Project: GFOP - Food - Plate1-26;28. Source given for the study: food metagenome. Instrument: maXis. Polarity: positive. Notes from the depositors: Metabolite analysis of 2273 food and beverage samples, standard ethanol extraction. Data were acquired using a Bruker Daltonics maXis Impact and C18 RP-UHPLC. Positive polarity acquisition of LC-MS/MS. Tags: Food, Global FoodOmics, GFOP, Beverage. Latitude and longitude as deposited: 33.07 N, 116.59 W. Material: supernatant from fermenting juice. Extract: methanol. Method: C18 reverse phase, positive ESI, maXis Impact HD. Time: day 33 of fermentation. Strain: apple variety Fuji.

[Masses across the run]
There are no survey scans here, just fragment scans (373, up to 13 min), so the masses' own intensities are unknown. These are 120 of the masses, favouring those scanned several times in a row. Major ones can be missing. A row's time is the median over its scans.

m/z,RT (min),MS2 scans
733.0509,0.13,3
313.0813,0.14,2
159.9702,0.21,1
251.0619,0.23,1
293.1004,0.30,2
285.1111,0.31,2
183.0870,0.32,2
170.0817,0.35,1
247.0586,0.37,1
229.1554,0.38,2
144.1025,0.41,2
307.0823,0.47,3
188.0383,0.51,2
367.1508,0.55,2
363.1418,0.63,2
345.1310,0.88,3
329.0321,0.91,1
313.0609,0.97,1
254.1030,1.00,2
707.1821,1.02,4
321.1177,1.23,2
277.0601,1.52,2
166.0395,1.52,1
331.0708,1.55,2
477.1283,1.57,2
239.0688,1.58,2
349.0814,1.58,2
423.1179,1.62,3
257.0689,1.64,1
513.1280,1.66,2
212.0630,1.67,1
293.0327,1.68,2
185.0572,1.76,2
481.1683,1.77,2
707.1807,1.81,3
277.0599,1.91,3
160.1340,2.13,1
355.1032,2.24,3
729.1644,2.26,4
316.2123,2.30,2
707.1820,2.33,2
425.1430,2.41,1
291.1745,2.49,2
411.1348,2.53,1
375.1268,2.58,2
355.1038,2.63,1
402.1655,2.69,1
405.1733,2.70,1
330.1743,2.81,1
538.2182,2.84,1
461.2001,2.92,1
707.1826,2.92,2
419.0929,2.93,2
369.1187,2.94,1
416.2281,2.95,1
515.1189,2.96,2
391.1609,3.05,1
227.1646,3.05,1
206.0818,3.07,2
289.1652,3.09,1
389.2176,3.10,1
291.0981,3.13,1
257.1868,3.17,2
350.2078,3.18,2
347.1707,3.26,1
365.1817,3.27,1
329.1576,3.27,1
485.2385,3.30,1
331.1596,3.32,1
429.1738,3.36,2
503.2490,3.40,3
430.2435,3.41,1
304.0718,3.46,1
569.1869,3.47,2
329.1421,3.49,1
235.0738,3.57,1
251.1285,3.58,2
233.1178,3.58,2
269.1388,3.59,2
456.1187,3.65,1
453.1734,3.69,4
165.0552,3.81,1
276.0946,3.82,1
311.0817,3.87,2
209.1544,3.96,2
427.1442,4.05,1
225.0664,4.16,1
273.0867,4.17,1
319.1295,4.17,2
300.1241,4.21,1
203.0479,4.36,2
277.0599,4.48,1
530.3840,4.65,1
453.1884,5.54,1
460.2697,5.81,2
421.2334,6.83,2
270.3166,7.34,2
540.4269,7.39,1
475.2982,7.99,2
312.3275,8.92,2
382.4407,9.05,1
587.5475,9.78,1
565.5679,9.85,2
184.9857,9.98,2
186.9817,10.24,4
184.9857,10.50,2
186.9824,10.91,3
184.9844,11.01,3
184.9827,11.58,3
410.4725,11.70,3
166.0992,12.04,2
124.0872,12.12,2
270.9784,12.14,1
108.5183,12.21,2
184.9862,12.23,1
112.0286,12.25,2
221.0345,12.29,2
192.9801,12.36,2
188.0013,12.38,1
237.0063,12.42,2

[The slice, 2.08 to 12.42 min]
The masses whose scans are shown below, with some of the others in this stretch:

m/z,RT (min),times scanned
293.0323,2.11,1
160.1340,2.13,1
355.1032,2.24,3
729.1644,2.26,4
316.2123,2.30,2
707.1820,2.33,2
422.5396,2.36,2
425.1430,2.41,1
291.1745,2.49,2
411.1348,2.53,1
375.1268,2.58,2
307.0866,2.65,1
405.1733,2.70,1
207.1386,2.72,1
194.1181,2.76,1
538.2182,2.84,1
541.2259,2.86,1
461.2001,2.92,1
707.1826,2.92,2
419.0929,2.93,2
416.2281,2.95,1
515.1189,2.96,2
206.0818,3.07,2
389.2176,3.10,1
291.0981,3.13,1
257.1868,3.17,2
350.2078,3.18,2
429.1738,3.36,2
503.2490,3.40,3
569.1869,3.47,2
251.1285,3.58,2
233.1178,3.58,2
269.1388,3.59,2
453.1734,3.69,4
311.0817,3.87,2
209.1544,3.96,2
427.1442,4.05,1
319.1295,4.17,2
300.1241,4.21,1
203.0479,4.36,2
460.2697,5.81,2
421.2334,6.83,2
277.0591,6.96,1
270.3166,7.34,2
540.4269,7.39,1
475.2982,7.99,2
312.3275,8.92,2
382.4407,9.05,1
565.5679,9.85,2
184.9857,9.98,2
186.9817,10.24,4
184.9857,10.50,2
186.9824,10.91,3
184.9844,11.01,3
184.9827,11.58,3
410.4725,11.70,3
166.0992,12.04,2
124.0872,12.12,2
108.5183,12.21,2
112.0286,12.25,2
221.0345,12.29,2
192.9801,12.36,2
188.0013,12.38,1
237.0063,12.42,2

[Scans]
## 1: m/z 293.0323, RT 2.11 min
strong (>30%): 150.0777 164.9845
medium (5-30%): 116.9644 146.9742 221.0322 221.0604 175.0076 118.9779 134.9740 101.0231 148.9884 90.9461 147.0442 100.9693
Neutral losses: C6H10O4 to 146.9742. Fragments with one fitting formula: 101.0231 C4H5O3+. Formula: undetermined. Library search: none.

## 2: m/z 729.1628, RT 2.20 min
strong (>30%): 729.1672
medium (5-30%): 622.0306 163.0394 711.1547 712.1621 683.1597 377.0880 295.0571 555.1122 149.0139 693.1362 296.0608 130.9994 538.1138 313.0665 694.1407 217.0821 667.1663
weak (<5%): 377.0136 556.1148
Likely formula C32H34O18 ([M+Na]+, ion C32H34NaO18+).
Candidates for C32H34O18 [M+Na]+, with the chance of each:
- O=C(OC1CC(O)(C(=O)O)CC(O)C1O)C1=Cc2cc(O)c(O)cc2C(c2ccc(O)c(O)c2)C1C(=O)OC1CC(O)(C(=O)O)CC(O)C1O 0.11
- O=C(C=Cc1cc(O)c2c(c1)C(c1ccc(O)c(O)c1)C(C(=O)OC1CC(O)(C(=O)O)CC(O)C1O)O2)OC1CC(O)(C(=O)O)CC(O)C1O 0.06
- O=C(C=Cc1ccc(O)c2c1C(C(=O)OC1CC(O)(C(=O)O)CC(O)C1O)C(c1ccc(O)c(O)c1)O2)OC1CC(O)(C(=O)O)CC(O)C1O 0.06
- O=C(C=Cc1ccc(O)c(O)c1-c1c(C=CC(=O)OC2CC(O)(C(=O)O)CC(O)C2O)ccc(O)c1O)OC1CC(O)(C(=O)O)CC(O)C1O 0.05
- O=C(C=Cc1cc(O)c2c(c1)C(C(=O)OC1CC(O)(C(=O)O)CC(O)C1O)C(c1ccc(O)c(O)c1)O2)OC1CC(O)(C(=O)O)CC(O)C1O 0.04
- not listed 0.68
Peak formulas, by exact mass:
- 163.0394: C9H7O3+
- 295.0571: C15H12NaO5+
- 377.0880: C18H17O9+
- 667.1663: C31H32NaO15+
- 683.1597: C31H32NaO16+
- 711.1547: C32H32NaO17+
- 712.1621: C32H33NaO17+•
- 729.1672: precursor

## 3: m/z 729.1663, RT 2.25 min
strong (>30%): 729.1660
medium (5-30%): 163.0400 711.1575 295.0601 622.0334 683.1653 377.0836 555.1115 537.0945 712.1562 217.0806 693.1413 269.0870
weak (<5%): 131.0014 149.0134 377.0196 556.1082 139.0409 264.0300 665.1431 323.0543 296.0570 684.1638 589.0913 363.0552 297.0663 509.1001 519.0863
Likely formula C32H34O18 ([M+Na]+, ion C32H34NaO18+).
Candidates for C32H34O18 [M+Na]+, with the chance of each:
- O=C(OC1CC(O)(C(=O)O)CC(O)C1O)C1=Cc2cc(O)c(O)cc2C(c2ccc(O)c(O)c2)C1C(=O)OC1CC(O)(C(=O)O)CC(O)C1O 0.11
- O=C(C=Cc1cc(O)c2c(c1)C(c1ccc(O)c(O)c1)C(C(=O)OC1CC(O)(C(=O)O)CC(O)C1O)O2)OC1CC(O)(C(=O)O)CC(O)C1O 0.06
- O=C(C=Cc1ccc(O)c2c1C(C(=O)OC1CC(O)(C(=O)O)CC(O)C1O)C(c1ccc(O)c(O)c1)O2)OC1CC(O)(C(=O)O)CC(O)C1O 0.06
- O=C(C=Cc1ccc(O)c(O)c1-c1c(C=CC(=O)OC2CC(O)(C(=O)O)CC(O)C2O)ccc(O)c1O)OC1CC(O)(C(=O)O)CC(O)C1O 0.05
- O=C(C=Cc1cc(O)c2c(c1)C(C(=O)OC1CC(O)(C(=O)O)CC(O)C1O)C(c1ccc(O)c(O)c1)O2)OC1CC(O)(C(=O)O)CC(O)C1O 0.04
- not listed 0.68
Peak formulas, by exact mass:
- 163.0400: C9H7O3+
- 269.0870: C9H17O9+
- 684.1638: C31H33NaO16+•
- 711.1575: C32H32NaO17+
- 729.1660: precursor

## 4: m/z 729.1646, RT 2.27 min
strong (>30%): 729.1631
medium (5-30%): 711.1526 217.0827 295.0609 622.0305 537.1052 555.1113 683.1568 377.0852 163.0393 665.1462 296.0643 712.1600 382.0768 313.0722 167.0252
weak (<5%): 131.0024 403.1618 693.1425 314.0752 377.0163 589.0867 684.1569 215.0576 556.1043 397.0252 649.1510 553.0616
Likely formula C32H34O18 ([M+Na]+, ion C32H34NaO18+).
Candidates for C32H34O18 [M+Na]+, with the chance of each:
- O=C(OC1CC(O)(C(=O)O)CC(O)C1O)C1=Cc2cc(O)c(O)cc2C(c2ccc(O)c(O)c2)C1C(=O)OC1CC(O)(C(=O)O)CC(O)C1O 0.11
- O=C(C=Cc1cc(O)c2c(c1)C(c1ccc(O)c(O)c1)C(C(=O)OC1CC(O)(C(=O)O)CC(O)C1O)O2)OC1CC(O)(C(=O)O)CC(O)C1O 0.06
- O=C(C=Cc1ccc(O)c2c1C(C(=O)OC1CC(O)(C(=O)O)CC(O)C1O)C(c1ccc(O)c(O)c1)O2)OC1CC(O)(C(=O)O)CC(O)C1O 0.06
- O=C(C=Cc1ccc(O)c(O)c1-c1c(C=CC(=O)OC2CC(O)(C(=O)O)CC(O)C2O)ccc(O)c1O)OC1CC(O)(C(=O)O)CC(O)C1O 0.05
- O=C(C=Cc1cc(O)c2c(c1)C(C(=O)OC1CC(O)(C(=O)O)CC(O)C1O)C(c1ccc(O)c(O)c1)O2)OC1CC(O)(C(=O)O)CC(O)C1O 0.04
- not listed 0.68
Peak formulas, by exact mass:
- 163.0393: C9H7O3+
- 295.0609: C17H11O5+
- 313.0722: C17H13O6+
- 377.0852: C16H18NaO9+
- 403.1618: C18H27O10+
- 553.0616: C24H18NaO14+
- 589.0867: C26H21O16+
- 649.1510: C31H30NaO14+
- 665.1462: C31H30NaO15+
- 683.1568: C31H32NaO16+
- 711.1526: C32H32NaO17+
- 712.1600: C32H33NaO17+•
- 729.1631: precursor

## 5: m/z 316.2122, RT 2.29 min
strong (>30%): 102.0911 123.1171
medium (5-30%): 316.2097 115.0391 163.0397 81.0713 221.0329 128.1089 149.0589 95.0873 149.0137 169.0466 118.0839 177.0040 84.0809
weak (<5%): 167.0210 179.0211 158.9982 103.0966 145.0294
Likely formula C16H29NO5 ([M+H]+, ion C16H30NO5+). A better scan would help confirm this.
Candidates for C16H29NO5 [M+H]+, with the chance of each:
- COC(=O)CCC(=O)OCCN1C(C)(C)CC(O)CC1(C)C 0.09
- CC1(C)CC(OC(=O)CCCC(=O)O)CC(C)(C)N1CCO (in silico) 0.03
- not listed 0.88
Peak formulas, by exact mass:
- 84.0809: C5H10N+
- 102.0911: C5H12NO+
- 115.0391: C5H7O3+
- 123.1171: C9H15+
- 145.0294: C9H5O2+
- 163.0397: C9H7O3+
- 316.2097: precursor

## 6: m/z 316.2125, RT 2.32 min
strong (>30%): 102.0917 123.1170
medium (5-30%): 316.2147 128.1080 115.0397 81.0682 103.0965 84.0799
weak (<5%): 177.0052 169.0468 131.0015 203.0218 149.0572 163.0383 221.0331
Likely formula C16H29NO5 ([M+H]+, ion C16H30NO5+). A better scan would help confirm this.
Candidates for C16H29NO5 [M+H]+, with the chance of each:
- COC(=O)CCC(=O)OCCN1C(C)(C)CC(O)CC1(C)C 0.09
- CC1(C)CC(OC(=O)CCCC(=O)O)CC(C)(C)N1CCO (in silico) 0.03
- not listed 0.88
Peak formulas, by exact mass:
- 102.0917: C5H12NO+
- 115.0397: C5H7O3+
- 123.1170: C9H15+
- 128.1080: C7H14NO+
- 316.2147: precursor

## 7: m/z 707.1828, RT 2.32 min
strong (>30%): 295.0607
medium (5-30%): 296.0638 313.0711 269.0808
Comes out with scan 2, and together they fit one molecule, C32H34O18, as [M+Na]+ there and [M+H]+ here. Tentatively O=C(OC1CC(O)(C(=O)O)CC(O)C1O)C1=Cc2cc(O)c(O)cc2C(c2ccc(O)c(O)c2)C1C(=O)OC1CC(O)(C(=O)O)CC(O)C1O (C32H34O18, [M+H]+). Class: Aryltetralin lignans.
Candidates for C32H34O18 [M+H]+, with the chance of each:
- O=C(OC1CC(O)(C(=O)O)CC(O)C1O)C1=Cc2cc(O)c(O)cc2C(c2ccc(O)c(O)c2)C1C(=O)OC1CC(O)(C(=O)O)CC(O)C1O 0.51
- O=C(C=Cc1cc(O)c2c(c1)C(c1ccc(O)c(O)c1)C(C(=O)OC1CC(O)(C(=O)O)CC(O)C1O)O2)OC1CC(O)(C(=O)O)CC(O)C1O 0.04
- O=C(C=Cc1ccc(O)c2c1C(C(=O)OC1CC(O)(C(=O)O)CC(O)C1O)C(c1ccc(O)c(O)c1)O2)OC1CC(O)(C(=O)O)CC(O)C1O 0.04
- O=C(C=Cc1cc(O)c2c(c1)C(C(=O)OC1CC(O)(C(=O)O)CC(O)C1O)C(c1ccc(O)c(O)c1)O2)OC1CC(O)(C(=O)O)CC(O)C1O 0.03
- not listed 0.38
Peak formulas, by exact mass:
- 269.0808: C16H13O4+
- 295.0607: C17H11O5+
- 313.0711: C17H13O6+

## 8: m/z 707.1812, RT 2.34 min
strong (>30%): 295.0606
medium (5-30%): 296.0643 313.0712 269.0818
Appears at about the same time as scan 2, and together they fit one molecule, C32H34O18, as [M+Na]+ there and [M+H]+ here. Tentatively O=C(OC1CC(O)(C(=O)O)CC(O)C1O)C1=Cc2cc(O)c(O)cc2C(c2ccc(O)c(O)c2)C1C(=O)OC1CC(O)(C(=O)O)CC(O)C1O (C32H34O18, [M+H]+). Class: Aryltetralin lignans.
Candidates for C32H34O18 [M+H]+, with the chance of each:
- O=C(OC1CC(O)(C(=O)O)CC(O)C1O)C1=Cc2cc(O)c(O)cc2C(c2ccc(O)c(O)c2)C1C(=O)OC1CC(O)(C(=O)O)CC(O)C1O 0.51
- O=C(C=Cc1cc(O)c2c(c1)C(c1ccc(O)c(O)c1)C(C(=O)OC1CC(O)(C(=O)O)CC(O)C1O)O2)OC1CC(O)(C(=O)O)CC(O)C1O 0.04
- O=C(C=Cc1ccc(O)c2c1C(C(=O)OC1CC(O)(C(=O)O)CC(O)C1O)C(c1ccc(O)c(O)c1)O2)OC1CC(O)(C(=O)O)CC(O)C1O 0.04
- O=C(C=Cc1cc(O)c2c(c1)C(C(=O)OC1CC(O)(C(=O)O)CC(O)C1O)C(c1ccc(O)c(O)c1)O2)OC1CC(O)(C(=O)O)CC(O)C1O 0.03
- not listed 0.38
Peak formulas, by exact mass:
- 269.0818: C16H13O4+
- 295.0606: C17H11O5+
- 313.0712: C17H13O6+

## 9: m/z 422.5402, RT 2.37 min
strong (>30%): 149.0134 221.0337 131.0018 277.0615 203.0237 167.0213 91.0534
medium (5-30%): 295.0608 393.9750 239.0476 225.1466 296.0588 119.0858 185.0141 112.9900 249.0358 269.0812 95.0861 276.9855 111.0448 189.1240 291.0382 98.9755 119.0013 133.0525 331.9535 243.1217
Fragments with one fitting formula: 119.0858 C9H11+, 111.0448 C6H7O2+, 95.0861 C7H11+. Formula: undetermined. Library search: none.

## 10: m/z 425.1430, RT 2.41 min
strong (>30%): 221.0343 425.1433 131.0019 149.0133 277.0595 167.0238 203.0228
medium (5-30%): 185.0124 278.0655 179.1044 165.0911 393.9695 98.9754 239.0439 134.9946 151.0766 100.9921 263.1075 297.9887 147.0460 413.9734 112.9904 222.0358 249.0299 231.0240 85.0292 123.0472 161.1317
Fragments with one fitting formula: 151.0766 C9H11O2+, 85.0292 C4H5O2+. Formula: undetermined. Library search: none.

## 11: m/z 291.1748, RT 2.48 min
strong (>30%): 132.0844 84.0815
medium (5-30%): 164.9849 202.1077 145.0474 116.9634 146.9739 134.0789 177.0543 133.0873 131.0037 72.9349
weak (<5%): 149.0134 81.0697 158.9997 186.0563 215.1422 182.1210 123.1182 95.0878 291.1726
Fragments with one fitting formula: 84.0815 C5H10N+. Commonly read as 84.0815 (lysine or pipecolate immonium), though other structures fit. Formula candidates: C13H27N2O3S+, score 0.28. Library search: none.

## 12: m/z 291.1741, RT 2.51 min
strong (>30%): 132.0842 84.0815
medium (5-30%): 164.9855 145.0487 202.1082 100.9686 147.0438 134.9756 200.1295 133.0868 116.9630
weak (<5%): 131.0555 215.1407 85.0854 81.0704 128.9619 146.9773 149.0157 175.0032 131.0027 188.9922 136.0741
Fragments with one fitting formula: 84.0815 C5H10N+. Commonly read as 84.0815 (lysine or pipecolate immonium), though other structures fit. Formula candidates: C13H27N2O3S+, score 0.32. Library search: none.

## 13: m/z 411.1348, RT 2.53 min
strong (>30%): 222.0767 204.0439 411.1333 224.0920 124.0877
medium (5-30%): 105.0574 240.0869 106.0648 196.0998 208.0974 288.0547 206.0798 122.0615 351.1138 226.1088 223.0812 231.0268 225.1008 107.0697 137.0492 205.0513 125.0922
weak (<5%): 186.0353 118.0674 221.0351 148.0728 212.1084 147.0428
Likely formula C17H22N4O6S ([M+H]+, ion C17H23N4O6S+).
Candidates for C17H22N4O6S [M+H]+, with the chance of each:
- Cc1cc(C)nc(NS(=O)(=O)c2ccc(NCC(=O)C(O)C(O)CO)cc2)n1 (in silico) 0.11
- not listed 0.89
Peak formulas, by exact mass:
- 105.0574: C7H7N+•
- 106.0648: C7H8N+
- 124.0877: C6H10N3+
- 148.0728: C4H10N3O3+
- 208.0974: C11H14NO3+
- 212.1084: C14H14NO+
- 222.0767: C11H12NO4+
- 224.0920: C11H14NO4+
- 226.1088: C11H16NO4+
- 240.0869: C11H14NO5+
- 288.0547: C11H14NO6S+
- 351.1138: C15H19N4O4S+
- 411.1333: precursor

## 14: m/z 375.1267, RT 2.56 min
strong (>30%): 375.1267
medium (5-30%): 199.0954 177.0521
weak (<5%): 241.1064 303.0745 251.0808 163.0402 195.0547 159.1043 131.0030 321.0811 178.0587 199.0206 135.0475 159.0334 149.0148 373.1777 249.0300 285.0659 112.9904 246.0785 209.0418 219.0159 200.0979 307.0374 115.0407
Likely formula C14H24O10 ([M+Na]+, ion C14H24NaO10+).
Peak formulas, by exact mass:
- 163.0402: C9H7O3+
- 177.0521: C8H10NaO3+
- 199.0954: C8H16NaO4+
- 209.0418: C8H10NaO5+
- 375.1267: precursor

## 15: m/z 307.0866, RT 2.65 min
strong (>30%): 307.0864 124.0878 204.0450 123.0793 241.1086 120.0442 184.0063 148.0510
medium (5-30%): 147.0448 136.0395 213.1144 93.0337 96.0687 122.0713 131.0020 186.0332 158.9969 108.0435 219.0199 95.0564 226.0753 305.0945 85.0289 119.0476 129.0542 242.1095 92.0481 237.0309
[M+H]+ of C13H14N4O3S, probably Cc1cc(C)nc(NS(=O)(=O)c2ccc(NC=O)cc2)n1. Class: Benzene and substituted derivatives.
Candidates for C13H14N4O3S [M+H]+, with the chance of each:
- Cc1cc(C)nc(NS(=O)(=O)c2ccc(NC=O)cc2)n1 0.71
- not listed 0.29
Peak formulas, by exact mass:
- 85.0289: C4H5O2+
- 93.0337: C6H5O+
- 108.0435: C4H4N4+•
- 120.0442: C7H6NO+
- 122.0713: C6H8N3+
- 123.0793: C6H9N3+•
- 124.0878: C6H10N3+
- 129.0542: C6H9O3+
- 136.0395: C7H6NO2+
- 147.0448: C9H7O2+
- 148.0510: C7H6N3O+
- 184.0063: C7H6NO3S+
- 186.0332: C6H8N3O2S+
- 204.0450: C6H10N3O3S+
- 213.1144: C12H13N4+
- 241.1086: C13H13N4O+
- 307.0864: precursor

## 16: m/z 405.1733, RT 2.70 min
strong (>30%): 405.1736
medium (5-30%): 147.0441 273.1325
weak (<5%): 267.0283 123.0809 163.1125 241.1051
Fragments with one fitting formula: 163.1125 C11H15O+. Formula candidates: C16H30NaO10+, score 0.16. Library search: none.

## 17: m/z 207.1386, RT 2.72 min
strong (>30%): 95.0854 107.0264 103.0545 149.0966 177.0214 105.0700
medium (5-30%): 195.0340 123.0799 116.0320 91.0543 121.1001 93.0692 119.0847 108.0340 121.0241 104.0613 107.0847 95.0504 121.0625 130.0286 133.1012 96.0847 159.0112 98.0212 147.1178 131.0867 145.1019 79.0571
The ion is C13H19O2+. A better scan would help confirm this.
Candidates for C13H18O2 [M+H]+, with the chance of each:
- CC1=CCC2(O1)C(C)=CC(=O)CC2(C)C 0.09
- 4-Oxo-b-ionone, CC(=O)C=CC1=C(C)C(=O)CCC1(C)C 0.03
- not listed 0.88
Peak formulas, by exact mass:
- 91.0543: C7H7+
- 93.0692: C7H9+
- 95.0854: C7H11+
- 103.0545: C8H7+
- 105.0700: C8H9+
- 123.0799: C8H11O+
- 131.0867: C10H11+
- 133.1012: C10H13+
- 145.1019: C11H13+
- 147.1178: C11H15+
- 149.0966: C10H13O+

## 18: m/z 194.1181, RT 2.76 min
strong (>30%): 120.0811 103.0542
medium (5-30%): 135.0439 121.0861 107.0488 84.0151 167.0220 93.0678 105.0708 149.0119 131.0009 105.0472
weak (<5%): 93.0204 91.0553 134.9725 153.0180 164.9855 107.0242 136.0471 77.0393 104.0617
Tentatively Ethyl L-phenylalanate, CCOC(=O)C(N)Cc1ccccc1 (C11H15NO2, [M+H]+).
Candidates for C11H15NO2 [M+H]+, with the chance of each:
- Ethyl L-phenylalanate, CCOC(=O)C(N)Cc1ccccc1 0.61
- not listed 0.39
Peak formulas, by exact mass:
- 91.0553: C7H7+
- 103.0542: C8H7+
- 105.0708: C8H9+
- 107.0488: C7H7O+
- 120.0811: C8H10N+
- 135.0439: C8H7O2+

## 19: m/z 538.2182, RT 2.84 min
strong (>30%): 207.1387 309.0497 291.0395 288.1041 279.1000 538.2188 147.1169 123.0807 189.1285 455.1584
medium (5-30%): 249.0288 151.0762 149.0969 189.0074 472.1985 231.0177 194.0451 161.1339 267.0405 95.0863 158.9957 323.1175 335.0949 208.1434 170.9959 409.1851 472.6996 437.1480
Fragments with one fitting formula: 161.1339 C12H17+, 149.0969 C10H13O+, 147.1169 C11H15+, 95.0863 C7H11+. Formula: undetermined. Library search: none.

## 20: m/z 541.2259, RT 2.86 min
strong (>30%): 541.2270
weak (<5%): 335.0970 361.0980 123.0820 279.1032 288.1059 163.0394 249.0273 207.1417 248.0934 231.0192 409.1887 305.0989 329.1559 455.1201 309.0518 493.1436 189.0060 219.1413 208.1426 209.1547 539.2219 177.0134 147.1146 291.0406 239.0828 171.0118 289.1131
Best ion formula, uncertain: C24H38NaO12+. A better scan would help confirm this.

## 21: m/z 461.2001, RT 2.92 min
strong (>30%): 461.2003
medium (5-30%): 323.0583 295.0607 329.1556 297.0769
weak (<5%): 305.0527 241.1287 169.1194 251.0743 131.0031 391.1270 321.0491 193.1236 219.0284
The ion is C19H34NaO11+. Another ion of the same compound would help confirm this.

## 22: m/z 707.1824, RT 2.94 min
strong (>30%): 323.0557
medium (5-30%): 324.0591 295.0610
Best ion formula, uncertain: C32H35O18+.
Peak formulas, by exact mass:
- 295.0610: C17H11O5+
- 323.0557: C18H11O6+

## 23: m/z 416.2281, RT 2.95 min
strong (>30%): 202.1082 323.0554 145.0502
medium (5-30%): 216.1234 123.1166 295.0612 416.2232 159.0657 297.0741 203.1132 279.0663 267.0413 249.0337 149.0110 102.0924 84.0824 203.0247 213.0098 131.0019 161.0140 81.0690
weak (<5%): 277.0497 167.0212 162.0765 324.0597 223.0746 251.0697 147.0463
Likely formula C20H33NO8 ([M+H]+, ion C20H34NO8+). A better scan would help confirm this.
Peak formulas, by exact mass:
- 102.0924: C5H12NO+
- 123.1166: C9H15+
- 145.0502: C6H9O4+
- 159.0657: C7H11O4+
- 162.0765: C6H12NO4+
- 202.1082: C9H16NO4+
- 216.1234: C10H18NO4+
- 223.0746: C15H11O2+

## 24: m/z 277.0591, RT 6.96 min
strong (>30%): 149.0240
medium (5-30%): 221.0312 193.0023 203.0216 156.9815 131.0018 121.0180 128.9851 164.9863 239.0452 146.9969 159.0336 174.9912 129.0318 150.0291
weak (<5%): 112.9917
Formula: undetermined. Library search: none.

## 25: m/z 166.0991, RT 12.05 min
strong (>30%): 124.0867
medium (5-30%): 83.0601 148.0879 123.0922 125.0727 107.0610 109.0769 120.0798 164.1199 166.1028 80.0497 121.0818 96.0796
Likely formula C8H11N3O ([M+H]+, ion C8H12N3O+).
Peak formulas, by exact mass:
- 80.0497: C5H6N+
- 83.0601: C4H7N2+
- 107.0610: C6H7N2+
- 109.0769: C6H9N2+
- 123.0922: C7H11N2+
- 124.0867: C6H10N3+
- 148.0879: C8H10N3+

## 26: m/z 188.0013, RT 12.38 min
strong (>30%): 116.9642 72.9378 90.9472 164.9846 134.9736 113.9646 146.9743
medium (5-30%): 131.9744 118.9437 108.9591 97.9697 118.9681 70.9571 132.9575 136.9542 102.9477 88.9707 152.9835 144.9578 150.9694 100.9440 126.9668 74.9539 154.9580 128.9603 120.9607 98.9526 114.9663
Likely inorganic or metal-containing ion.

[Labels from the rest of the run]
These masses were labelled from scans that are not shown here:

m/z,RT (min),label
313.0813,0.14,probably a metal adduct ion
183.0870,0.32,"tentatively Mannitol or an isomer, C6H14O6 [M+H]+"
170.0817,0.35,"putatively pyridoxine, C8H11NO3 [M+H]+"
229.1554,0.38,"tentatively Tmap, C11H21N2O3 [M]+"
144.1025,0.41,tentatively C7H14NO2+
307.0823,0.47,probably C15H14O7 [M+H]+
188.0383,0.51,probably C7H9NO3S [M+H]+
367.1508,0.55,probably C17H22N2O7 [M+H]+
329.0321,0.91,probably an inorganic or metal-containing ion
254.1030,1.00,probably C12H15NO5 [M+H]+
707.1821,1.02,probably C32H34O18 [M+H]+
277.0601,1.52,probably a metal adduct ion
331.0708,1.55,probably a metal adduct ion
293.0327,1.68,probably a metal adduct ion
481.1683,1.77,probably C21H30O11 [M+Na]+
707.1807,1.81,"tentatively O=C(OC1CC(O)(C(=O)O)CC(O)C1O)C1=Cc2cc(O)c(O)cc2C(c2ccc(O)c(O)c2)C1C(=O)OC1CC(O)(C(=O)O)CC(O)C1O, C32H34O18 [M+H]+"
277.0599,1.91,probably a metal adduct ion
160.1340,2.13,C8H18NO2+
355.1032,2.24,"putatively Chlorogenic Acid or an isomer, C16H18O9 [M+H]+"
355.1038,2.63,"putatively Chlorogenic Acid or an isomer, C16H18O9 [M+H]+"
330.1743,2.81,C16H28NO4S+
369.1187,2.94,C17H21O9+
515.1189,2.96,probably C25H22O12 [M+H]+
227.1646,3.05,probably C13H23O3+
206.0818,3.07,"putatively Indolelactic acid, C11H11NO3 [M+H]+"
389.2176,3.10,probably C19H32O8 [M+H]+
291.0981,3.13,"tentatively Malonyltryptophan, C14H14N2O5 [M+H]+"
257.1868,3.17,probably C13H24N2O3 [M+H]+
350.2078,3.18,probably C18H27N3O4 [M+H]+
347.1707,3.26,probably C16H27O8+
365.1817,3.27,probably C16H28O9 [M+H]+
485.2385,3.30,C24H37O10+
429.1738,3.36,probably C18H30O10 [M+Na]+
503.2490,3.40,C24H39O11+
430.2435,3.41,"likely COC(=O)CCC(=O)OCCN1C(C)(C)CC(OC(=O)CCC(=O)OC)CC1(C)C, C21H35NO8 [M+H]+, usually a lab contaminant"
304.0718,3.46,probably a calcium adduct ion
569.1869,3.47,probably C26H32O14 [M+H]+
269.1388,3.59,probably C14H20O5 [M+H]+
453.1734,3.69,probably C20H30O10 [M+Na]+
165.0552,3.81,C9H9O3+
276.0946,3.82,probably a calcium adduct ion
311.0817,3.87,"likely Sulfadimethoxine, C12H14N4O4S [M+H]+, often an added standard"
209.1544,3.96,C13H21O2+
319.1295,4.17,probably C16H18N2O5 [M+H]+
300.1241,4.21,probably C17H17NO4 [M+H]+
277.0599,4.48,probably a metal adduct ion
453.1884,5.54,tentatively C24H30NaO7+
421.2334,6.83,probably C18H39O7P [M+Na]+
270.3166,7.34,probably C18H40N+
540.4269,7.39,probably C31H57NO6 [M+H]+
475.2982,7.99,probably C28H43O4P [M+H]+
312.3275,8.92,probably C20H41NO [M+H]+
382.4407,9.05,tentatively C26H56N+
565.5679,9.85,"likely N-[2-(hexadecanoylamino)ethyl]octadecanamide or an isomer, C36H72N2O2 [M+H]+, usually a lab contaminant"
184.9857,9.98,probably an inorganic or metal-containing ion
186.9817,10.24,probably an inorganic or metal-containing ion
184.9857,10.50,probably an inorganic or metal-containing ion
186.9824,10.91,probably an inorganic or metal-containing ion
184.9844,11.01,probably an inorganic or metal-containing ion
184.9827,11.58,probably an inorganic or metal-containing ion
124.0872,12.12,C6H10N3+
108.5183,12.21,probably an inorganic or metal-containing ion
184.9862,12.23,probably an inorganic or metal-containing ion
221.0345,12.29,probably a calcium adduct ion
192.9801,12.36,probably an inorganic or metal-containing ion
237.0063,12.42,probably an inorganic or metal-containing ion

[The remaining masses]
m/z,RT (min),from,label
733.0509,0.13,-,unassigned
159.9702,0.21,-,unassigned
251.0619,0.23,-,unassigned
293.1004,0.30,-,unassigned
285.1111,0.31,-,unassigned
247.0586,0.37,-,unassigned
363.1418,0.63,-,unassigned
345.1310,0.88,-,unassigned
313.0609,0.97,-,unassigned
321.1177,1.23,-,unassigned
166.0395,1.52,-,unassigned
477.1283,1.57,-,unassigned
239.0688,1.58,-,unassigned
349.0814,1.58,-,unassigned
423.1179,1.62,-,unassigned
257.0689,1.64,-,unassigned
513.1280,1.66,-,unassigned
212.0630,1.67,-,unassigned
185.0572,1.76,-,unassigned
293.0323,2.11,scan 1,unassigned
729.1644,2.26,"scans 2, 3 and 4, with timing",probably [M+Na]+ of the molecule that gives 707.1820 (C32H34O18)
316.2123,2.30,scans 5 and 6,probably C16H29NO5 [M+H]+
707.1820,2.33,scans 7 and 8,"tentatively O=C(OC1CC(O)(C(=O)O)CC(O)C1O)C1=Cc2cc(O)c(O)cc2C(c2ccc(O)c(O)c2)C1C(=O)OC1CC(O)(C(=O)O)CC(O)C1O, C32H34O18 [M+H]+"
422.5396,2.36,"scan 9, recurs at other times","unassigned (perhaps background, or a peak's tail)"
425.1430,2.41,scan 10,unassigned
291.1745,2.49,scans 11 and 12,unassigned
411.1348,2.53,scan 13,probably C17H22N4O6S [M+H]+
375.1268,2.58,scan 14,probably C14H24O10 [M+Na]+
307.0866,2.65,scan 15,"likely Cc1cc(C)nc(NS(=O)(=O)c2ccc(NC=O)cc2)n1, C13H14N4O3S [M+H]+"
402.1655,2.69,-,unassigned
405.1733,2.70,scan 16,unassigned
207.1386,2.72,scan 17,probably C13H19O2+
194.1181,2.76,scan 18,"tentatively Ethyl L-phenylalanate, C11H15NO2 [M+H]+"
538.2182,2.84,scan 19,unassigned
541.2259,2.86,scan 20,tentatively C24H38NaO12+
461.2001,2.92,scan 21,probably C19H34NaO11+
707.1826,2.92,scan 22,tentatively C32H35O18+
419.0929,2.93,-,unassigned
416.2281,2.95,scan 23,probably C20H33NO8 [M+H]+
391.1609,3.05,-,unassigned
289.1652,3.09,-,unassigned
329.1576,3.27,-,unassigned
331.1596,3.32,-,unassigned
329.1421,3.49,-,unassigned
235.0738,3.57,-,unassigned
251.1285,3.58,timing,probably [M+H-H2O]+ of the molecule that gives 269.1388 (C14H20O5)
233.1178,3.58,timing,probably [M+H-2H2O]+ of the molecule that gives 269.1388 (C14H20O5)
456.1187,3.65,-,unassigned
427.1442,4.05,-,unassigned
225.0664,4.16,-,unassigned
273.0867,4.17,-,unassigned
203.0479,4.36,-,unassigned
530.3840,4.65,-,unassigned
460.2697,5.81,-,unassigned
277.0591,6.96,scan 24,unassigned
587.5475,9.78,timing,"probably [M+Na]+ of the molecule that gives 565.5679 (likely N-[2-(hexadecanoylamino)ethyl]octadecanamide or an isomer), usually a lab contaminant"
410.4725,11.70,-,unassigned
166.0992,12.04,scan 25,probably C8H11N3O [M+H]+
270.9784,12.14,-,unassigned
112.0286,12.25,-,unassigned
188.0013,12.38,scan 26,probably an inorganic or metal-containing ion

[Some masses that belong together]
- At 2.33 min, 2 masses probably come from one molecule, tentatively O=C(OC1CC(O)(C(=O)O)CC(O)C1O)C1=Cc2cc(O)c(O)cc2C(c2ccc(O)c(O)c2)C1C(=O)OC1CC(O)(C(=O)O)CC(O)C1O (C32H34O18): 707.1820 [M+H]+ and 729.1644 [M+Na]+.
- At 3.59 min, 3 masses probably come from one molecule, C14H20O5: 269.1388 [M+H]+, 251.1285 [M+H-H2O]+ and 233.1178 [M+H-2H2O]+.
- At 9.85 min, 2 masses probably come from one molecule, likely N-[2-(hexadecanoylamino)ethyl]octadecanamide or an isomer (C36H72N2O2), usually a lab contaminant: 565.5679 [M+H]+ and 587.5475 [M+Na]+.